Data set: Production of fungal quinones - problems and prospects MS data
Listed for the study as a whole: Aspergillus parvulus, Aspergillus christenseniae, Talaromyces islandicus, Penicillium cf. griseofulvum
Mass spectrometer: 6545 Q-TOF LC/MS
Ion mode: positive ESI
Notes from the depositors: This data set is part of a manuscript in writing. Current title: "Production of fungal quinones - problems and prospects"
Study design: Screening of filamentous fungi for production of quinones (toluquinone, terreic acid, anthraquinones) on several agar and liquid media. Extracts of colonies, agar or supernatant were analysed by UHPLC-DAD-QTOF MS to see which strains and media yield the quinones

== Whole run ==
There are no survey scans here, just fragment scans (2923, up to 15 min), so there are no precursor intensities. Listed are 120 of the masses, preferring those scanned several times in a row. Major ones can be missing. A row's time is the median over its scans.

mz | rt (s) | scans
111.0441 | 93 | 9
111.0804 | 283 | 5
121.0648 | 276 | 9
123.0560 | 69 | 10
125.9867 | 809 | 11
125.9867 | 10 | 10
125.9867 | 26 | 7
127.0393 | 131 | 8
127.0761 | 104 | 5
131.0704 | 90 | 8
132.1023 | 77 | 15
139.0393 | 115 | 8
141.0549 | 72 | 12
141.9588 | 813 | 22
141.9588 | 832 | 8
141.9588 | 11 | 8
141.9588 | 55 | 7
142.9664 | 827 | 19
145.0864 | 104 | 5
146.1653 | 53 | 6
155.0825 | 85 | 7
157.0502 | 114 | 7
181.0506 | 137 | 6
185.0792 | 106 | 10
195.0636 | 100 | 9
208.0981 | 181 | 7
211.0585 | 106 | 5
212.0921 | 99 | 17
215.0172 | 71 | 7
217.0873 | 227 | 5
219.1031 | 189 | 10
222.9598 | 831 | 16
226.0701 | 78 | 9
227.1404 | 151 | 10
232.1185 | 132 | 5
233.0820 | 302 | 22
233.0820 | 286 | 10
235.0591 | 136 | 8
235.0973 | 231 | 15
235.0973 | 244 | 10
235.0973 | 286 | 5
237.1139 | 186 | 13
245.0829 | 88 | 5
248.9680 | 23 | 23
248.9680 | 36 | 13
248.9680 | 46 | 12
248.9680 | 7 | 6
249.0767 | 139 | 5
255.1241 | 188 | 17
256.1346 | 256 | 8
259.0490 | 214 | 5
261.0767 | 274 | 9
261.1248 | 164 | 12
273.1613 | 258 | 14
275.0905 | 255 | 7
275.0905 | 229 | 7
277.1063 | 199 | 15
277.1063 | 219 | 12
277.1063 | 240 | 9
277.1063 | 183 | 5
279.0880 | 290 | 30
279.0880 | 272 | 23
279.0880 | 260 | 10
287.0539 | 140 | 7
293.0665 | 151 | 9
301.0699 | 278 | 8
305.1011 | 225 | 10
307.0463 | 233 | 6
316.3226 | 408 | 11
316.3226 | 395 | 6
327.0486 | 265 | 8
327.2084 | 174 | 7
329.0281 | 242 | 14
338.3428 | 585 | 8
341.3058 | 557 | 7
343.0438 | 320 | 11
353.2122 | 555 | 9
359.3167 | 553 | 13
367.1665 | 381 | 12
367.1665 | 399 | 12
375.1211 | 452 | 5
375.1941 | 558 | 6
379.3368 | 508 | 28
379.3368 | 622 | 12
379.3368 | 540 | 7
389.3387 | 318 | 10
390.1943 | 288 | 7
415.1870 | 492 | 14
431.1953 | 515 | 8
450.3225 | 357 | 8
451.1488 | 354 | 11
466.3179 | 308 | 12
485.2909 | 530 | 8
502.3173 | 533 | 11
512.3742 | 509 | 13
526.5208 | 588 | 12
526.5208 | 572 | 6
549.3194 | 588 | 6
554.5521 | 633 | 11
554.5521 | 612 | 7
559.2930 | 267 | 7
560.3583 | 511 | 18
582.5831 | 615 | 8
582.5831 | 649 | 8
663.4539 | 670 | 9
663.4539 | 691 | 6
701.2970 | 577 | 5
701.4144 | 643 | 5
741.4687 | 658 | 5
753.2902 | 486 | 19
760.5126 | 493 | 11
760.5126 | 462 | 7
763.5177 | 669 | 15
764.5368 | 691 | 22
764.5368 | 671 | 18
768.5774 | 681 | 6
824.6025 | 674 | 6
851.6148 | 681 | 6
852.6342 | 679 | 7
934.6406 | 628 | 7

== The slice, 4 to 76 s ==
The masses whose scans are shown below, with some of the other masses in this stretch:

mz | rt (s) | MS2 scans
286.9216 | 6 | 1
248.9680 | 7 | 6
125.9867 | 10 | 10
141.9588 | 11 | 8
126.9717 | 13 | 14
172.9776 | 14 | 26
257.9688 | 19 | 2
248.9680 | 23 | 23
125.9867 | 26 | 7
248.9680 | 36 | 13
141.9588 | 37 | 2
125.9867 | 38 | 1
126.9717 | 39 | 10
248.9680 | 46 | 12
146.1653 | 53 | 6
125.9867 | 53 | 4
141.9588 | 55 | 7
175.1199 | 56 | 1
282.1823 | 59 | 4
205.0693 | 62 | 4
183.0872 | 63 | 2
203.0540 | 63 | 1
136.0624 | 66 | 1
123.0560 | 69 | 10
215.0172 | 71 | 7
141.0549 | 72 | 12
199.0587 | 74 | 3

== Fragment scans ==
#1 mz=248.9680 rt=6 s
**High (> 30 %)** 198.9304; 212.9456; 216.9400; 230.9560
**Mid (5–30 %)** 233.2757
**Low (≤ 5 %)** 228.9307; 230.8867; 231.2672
Likely inorganic or metal-containing ion.

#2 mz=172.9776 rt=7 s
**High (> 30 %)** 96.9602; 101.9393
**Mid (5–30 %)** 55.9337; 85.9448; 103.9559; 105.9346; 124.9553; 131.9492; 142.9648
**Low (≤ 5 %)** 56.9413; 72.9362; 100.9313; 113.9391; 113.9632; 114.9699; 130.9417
Likely inorganic or metal-containing ion.

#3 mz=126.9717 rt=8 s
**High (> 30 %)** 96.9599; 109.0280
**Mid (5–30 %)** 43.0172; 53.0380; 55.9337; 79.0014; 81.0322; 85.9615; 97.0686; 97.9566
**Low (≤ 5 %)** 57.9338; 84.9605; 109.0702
Likely inorganic or metal-containing ion. This scan alone may not settle the call.

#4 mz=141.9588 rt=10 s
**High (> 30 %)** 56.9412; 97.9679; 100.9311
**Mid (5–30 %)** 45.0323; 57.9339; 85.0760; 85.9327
Likely inorganic or metal-containing ion.

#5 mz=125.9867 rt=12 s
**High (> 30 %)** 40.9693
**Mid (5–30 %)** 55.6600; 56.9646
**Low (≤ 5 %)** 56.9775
Likely inorganic or metal-containing ion. This scan alone may not settle the call.

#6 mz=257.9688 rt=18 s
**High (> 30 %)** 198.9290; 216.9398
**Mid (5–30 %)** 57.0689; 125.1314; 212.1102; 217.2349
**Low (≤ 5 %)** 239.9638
By mass alone: 57.0689 C4H9+. Formula candidates: C6H5NNaO7S+, score 0.15. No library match.

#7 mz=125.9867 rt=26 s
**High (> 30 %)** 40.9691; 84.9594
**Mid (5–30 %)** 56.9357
Likely inorganic or metal-containing ion.

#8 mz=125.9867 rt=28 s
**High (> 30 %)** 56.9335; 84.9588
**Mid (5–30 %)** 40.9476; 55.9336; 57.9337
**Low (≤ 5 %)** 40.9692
Likely inorganic or metal-containing ion.

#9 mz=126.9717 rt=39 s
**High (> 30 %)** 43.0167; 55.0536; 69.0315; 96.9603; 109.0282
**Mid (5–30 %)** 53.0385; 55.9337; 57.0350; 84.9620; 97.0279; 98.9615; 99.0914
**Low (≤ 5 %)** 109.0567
Precursor loses CH2O to 96.9603. No formula scored well. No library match.

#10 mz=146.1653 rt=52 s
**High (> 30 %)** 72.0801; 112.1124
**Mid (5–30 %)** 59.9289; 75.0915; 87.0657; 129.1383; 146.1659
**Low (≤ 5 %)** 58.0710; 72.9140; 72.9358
C7H19N3, seen as [M+H]+. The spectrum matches spermidine, NCCCCNCCCN (MSI level 2).
Assigned peaks: 146.1659 = C7H20N3+ (precursor); 129.1383 = C7H17N2+; 75.0915 = C3H11N2+; 72.0801 = C4H10N+

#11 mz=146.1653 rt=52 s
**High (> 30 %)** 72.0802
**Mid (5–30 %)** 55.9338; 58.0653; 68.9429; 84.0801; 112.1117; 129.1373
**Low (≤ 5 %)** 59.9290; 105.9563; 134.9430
spermidine, NCCCCNCCCN; C7H19N3, [M+H]+. No standard was run. Likely class: Organonitrogen compounds.
Candidates for C7H19N3 [M+H]+, with the chance of each: spermidine, NCCCCNCCCN 0.92; not listed 0.08
Assigned peaks: 129.1373 = C7H17N2+; 72.0802 = C4H10N+; 58.0653 = C3H8N+

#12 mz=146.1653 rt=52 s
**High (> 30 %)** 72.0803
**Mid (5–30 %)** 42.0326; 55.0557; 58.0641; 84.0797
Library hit: spermidine; C7H19N3; [M+H]+; C(CCCN)NCCCN.
Assigned peaks: 72.0803 = C4H10N+; 58.0641 = C3H8N+

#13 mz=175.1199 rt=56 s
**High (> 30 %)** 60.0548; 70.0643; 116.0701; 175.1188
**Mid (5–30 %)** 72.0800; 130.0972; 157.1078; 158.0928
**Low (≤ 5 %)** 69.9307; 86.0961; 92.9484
C6H14N4O2, seen as [M+H]+. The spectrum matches Arginine, C(CNC(=N)N)CC(N)C(=O)O (MSI level 2). Class: Organic acids and derivatives / Carboxylic acids and derivatives.
Assigned peaks: 175.1188 = C6H15N4O2+ (precursor); 158.0928 = C6H12N3O2+; 157.1078 = C6H13N4O+; 130.0972 = C5H12N3O+; 116.0701 = C5H10NO2+; 72.0800 = C4H10N+; 70.0643 = C4H8N+

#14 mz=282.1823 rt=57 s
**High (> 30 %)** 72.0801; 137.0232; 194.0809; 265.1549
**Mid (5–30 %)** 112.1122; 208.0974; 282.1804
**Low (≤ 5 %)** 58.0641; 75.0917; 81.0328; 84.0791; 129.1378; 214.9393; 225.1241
Likely formula C14H23N3O3 ([M+H]+, ion C14H24N3O3+). Likely class: Benzene and substituted derivatives.
Assigned peaks: 282.1804 = C14H24N3O3+ (precursor); 265.1549 = C14H21N2O3+; 208.0974 = C11H14NO3+; 194.0809 = C10H12NO3+; 137.0232 = C7H5O3+; 129.1378 = C7H17N2+; 112.1122 = C7H14N+; 72.0801 = C4H10N+

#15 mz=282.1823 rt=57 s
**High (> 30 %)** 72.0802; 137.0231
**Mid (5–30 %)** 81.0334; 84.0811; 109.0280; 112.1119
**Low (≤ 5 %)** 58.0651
Likely formula C14H23N3O3 ([M+H]+, ion C14H24N3O3+).
Candidates for C14H23N3O3 [M+H]+, with the chance of each: N-[3-(4-aminobutylamino)propyl]-2,3-dihydroxybenzamide, NCCCCNCCCNC(=O)c1cccc(O)c1O 0.09; N-[3-(4-aminobutylamino)propyl]-3,4-dihydroxybenzamide, NCCCCNCCCNC(=O)c1ccc(O)c(O)c1 0.09; NCCCCNCCCNC(=O)c1cc(O)ccc1O (in silico) 0.06; NCCCNCCCCNC(=O)c1cc(O)ccc1O (in silico) 0.03; not listed 0.73
Assigned peaks: 137.0231 = C7H5O3+; 112.1119 = C7H14N+; 109.0280 = C6H5O2+; 84.0811 = C5H10N+; 81.0334 = C5H5O+; 72.0802 = C4H10N+; 58.0651 = C3H8N+

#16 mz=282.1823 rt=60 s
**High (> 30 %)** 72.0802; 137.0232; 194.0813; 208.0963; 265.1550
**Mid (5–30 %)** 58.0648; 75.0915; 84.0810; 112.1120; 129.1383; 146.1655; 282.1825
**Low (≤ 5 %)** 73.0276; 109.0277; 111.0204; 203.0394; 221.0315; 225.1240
Likely formula C14H23N3O3 ([M+H]+, ion C14H24N3O3+). Likely class: Benzene and substituted derivatives.
Assigned peaks: 282.1825 = C14H24N3O3+ (precursor); 265.1550 = C14H21N2O3+; 208.0963 = C11H14NO3+; 194.0813 = C10H12NO3+; 146.1655 = C7H20N3+; 137.0232 = C7H5O3+; 129.1383 = C7H17N2+; 112.1120 = C7H14N+; 84.0810 = C5H10N+; 75.0915 = C3H11N2+; 72.0802 = C4H10N+; 58.0648 = C3H8N+

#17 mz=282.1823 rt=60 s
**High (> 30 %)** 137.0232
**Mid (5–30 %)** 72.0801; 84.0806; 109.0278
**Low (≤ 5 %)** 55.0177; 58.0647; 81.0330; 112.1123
Likely formula C14H23N3O3 ([M+H]+, ion C14H24N3O3+). Likely class: Benzene and substituted derivatives.
Candidates for C14H23N3O3 [M+H]+, with the chance of each: N-[3-(4-aminobutylamino)propyl]-2,3-dihydroxybenzamide, NCCCCNCCCNC(=O)c1cccc(O)c1O 0.09; N-[3-(4-aminobutylamino)propyl]-3,4-dihydroxybenzamide, NCCCCNCCCNC(=O)c1ccc(O)c(O)c1 0.09; NCCCCNCCCNC(=O)c1cc(O)ccc1O (in silico) 0.06; NCCCNCCCCNC(=O)c1cc(O)ccc1O (in silico) 0.03; not listed 0.73
Assigned peaks: 137.0232 = C7H5O3+; 109.0278 = C6H5O2+; 84.0806 = C5H10N+; 72.0801 = C4H10N+

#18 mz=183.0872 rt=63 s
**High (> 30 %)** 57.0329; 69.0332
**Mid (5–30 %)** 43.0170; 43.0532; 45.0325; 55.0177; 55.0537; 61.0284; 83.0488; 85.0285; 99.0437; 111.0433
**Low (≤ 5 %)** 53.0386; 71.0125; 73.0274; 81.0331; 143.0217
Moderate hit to Mannitol, OCC(O)C(O)C(O)C(O)CO; C6H14O6 as [M+H]+. The formula is firmer than the structure. (Organic oxygen compounds / Organooxygen compounds).
Assigned peaks: 111.0433 = C6H7O2+; 99.0437 = C5H7O2+; 85.0285 = C4H5O2+; 83.0488 = C5H7O+; 81.0331 = C5H5O+; 73.0274 = C3H5O2+; 71.0125 = C3H3O2+; 69.0332 = C4H5O+; 61.0284 = C2H5O2+; 57.0329 = C3H5O+; 55.0537 = C4H7+; 55.0177 = C3H3O+; 53.0386 = C4H5+

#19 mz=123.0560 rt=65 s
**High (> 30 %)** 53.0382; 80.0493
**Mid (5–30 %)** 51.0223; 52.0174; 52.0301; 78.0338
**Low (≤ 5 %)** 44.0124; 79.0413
Putatively Nicotinamide (C6H6N2O, [M+H]+): N=C(O)c1cccnc1. Compound class: Organoheterocyclic compounds / Pyridines and derivatives.
Assigned peaks: 80.0493 = C5H6N+; 78.0338 = C5H4N+; 53.0382 = C4H5+; 52.0174 = C3H2N+; 51.0223 = C4H3+

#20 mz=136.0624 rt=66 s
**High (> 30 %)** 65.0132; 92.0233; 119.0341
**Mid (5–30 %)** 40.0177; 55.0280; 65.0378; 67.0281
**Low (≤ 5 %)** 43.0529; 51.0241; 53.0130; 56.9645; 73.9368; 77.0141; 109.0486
Neutral formula C5H5N5 ([M+H]+); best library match Adenine, SMILES Nc1ncnc2[nH]cnc12. Class: Imidazopyrimidines.
Assigned peaks: 119.0341 = C5H3N4+; 92.0233 = C4H2N3+; 77.0141 = C4HN2+; 67.0281 = C3H3N2+; 65.0132 = C3HN2+; 55.0280 = C2H3N2+; 53.0130 = C2HN2+; 40.0177 = C2H2N+

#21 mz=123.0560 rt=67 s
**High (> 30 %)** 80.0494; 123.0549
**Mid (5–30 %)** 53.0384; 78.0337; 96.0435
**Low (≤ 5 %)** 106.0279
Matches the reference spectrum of Nicotinamide. Formula C6H6N2O, ion [M+H]+, structure N=C(O)c1cccnc1. Compound class: Pyridines and derivatives.
Assigned peaks: 123.0549 = C6H7N2O+ (precursor); 106.0279 = C6H4NO+; 96.0435 = C5H6NO+; 80.0494 = C5H6N+; 78.0337 = C5H4N+; 53.0384 = C4H5+

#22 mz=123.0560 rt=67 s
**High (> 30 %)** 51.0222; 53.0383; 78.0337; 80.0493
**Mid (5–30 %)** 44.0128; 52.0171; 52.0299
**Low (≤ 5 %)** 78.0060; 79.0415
Neutral formula C6H6N2O ([M+H]+); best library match Nicotinamide, SMILES N=C(O)c1cccnc1.
Assigned peaks: 80.0493 = C5H6N+; 78.0337 = C5H4N+; 53.0383 = C4H5+; 52.0171 = C3H2N+; 51.0222 = C4H3+

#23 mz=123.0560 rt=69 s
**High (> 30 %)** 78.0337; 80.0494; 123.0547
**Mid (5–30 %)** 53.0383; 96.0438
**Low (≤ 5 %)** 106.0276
Putatively Nicotinamide (C6H6N2O, [M+H]+): N=C(O)c1cccnc1. Belongs to Organoheterocyclic compounds / Pyridines and derivatives.
Assigned peaks: 123.0547 = C6H7N2O+ (precursor); 106.0276 = C6H4NO+; 96.0438 = C5H6NO+; 80.0494 = C5H6N+; 78.0337 = C5H4N+; 53.0383 = C4H5+

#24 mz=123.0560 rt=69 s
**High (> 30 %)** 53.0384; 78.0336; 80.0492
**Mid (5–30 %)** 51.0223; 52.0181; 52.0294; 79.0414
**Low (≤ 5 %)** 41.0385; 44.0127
C6H6N2O, seen as [M+H]+. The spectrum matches Nicotinamide, N=C(O)c1cccnc1 (MSI level 2). Belongs to Pyridines and derivatives.
Assigned peaks: 80.0492 = C5H6N+; 78.0336 = C5H4N+; 53.0384 = C4H5+; 52.0181 = C3H2N+; 51.0223 = C4H3+; 41.0385 = C3H5+

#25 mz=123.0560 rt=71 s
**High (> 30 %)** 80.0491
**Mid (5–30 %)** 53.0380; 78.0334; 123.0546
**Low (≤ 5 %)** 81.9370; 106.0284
[M+H]+ of Nicotinamide (C6H6N2O); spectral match. N=C(O)c1cccnc1.
Assigned peaks: 123.0546 = C6H7N2O+ (precursor); 106.0284 = C6H4NO+; 80.0491 = C5H6N+; 78.0334 = C5H4N+; 53.0380 = C4H5+

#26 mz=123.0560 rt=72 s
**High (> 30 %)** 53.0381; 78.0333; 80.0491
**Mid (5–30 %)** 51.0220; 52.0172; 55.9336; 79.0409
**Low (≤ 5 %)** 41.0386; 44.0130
Nicotinamide, C6H6N2O, [M+H]+, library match (level 2). SMILES N=C(O)c1cccnc1.
Assigned peaks: 80.0491 = C5H6N+; 78.0333 = C5H4N+; 53.0381 = C4H5+; 52.0172 = C3H2N+; 51.0220 = C4H3+

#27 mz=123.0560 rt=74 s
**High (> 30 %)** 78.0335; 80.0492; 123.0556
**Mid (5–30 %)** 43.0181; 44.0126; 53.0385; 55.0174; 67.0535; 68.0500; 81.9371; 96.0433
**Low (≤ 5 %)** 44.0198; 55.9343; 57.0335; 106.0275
Formula C6H6N2O, ion [M+H]+. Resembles Nicotinamide (N=C(O)c1cccnc1) but not peak for peak; possibly an isomer.
Assigned peaks: 123.0556 = C6H7N2O+ (precursor); 106.0275 = C6H4NO+; 96.0433 = C5H6NO+; 80.0492 = C5H6N+; 78.0335 = C5H4N+; 53.0385 = C4H5+

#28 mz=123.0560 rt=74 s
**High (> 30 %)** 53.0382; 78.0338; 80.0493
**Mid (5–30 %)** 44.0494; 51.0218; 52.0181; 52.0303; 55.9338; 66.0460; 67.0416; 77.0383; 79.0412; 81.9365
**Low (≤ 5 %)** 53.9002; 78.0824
Formula C6H6N2O, ion [M+H]+. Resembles Nicotinamide (c1ccncc1C(=N)O) but not peak for peak; possibly an isomer.
Assigned peaks: 80.0493 = C5H6N+; 78.0338 = C5H4N+; 53.0382 = C4H5+; 52.0181 = C3H2N+; 51.0218 = C4H3+

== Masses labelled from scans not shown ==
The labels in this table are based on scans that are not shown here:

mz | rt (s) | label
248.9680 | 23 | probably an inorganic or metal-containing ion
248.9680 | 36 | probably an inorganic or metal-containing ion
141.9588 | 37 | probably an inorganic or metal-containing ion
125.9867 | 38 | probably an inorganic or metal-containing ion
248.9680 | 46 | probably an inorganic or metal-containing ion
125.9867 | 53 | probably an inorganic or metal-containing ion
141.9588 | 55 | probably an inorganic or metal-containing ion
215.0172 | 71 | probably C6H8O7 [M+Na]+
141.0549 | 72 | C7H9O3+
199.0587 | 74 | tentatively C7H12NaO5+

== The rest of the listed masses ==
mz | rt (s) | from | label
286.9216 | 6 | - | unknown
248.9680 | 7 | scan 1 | probably an inorganic or metal-containing ion
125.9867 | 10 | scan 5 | probably an inorganic or metal-containing ion
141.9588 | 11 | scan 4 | probably an inorganic or metal-containing ion
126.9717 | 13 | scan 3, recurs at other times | probably an inorganic or metal-containing ion (perhaps background, or a peak's tail)
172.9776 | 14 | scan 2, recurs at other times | probably an inorganic or metal-containing ion (perhaps background, or a peak's tail)
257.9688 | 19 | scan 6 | unknown
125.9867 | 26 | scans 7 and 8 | probably an inorganic or metal-containing ion
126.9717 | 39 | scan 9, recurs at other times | unknown (perhaps background, or a peak's tail)
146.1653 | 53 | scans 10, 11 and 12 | putatively spermidine, C7H19N3 [M+H]+
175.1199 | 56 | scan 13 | putatively Arginine, C6H14N4O2 [M+H]+
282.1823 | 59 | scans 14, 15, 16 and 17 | probably C14H23N3O3 [M+H]+
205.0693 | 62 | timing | probably [M+Na]+ of the molecule that gives 183.0872 (tentatively Mannitol or an isomer)
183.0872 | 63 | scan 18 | tentatively Mannitol or an isomer, C6H14O6 [M+H]+
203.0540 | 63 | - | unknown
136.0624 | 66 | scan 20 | putatively Adenine, C5H5N5 [M+H]+
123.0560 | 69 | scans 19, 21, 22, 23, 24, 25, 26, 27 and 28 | putatively Nicotinamide, C6H6N2O [M+H]+

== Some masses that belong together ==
- At 63 s, 2 masses probably come from one molecule, tentatively Mannitol or an isomer (C6H14O6): 183.0872 [M+H]+ and 205.0693 [M+Na]+.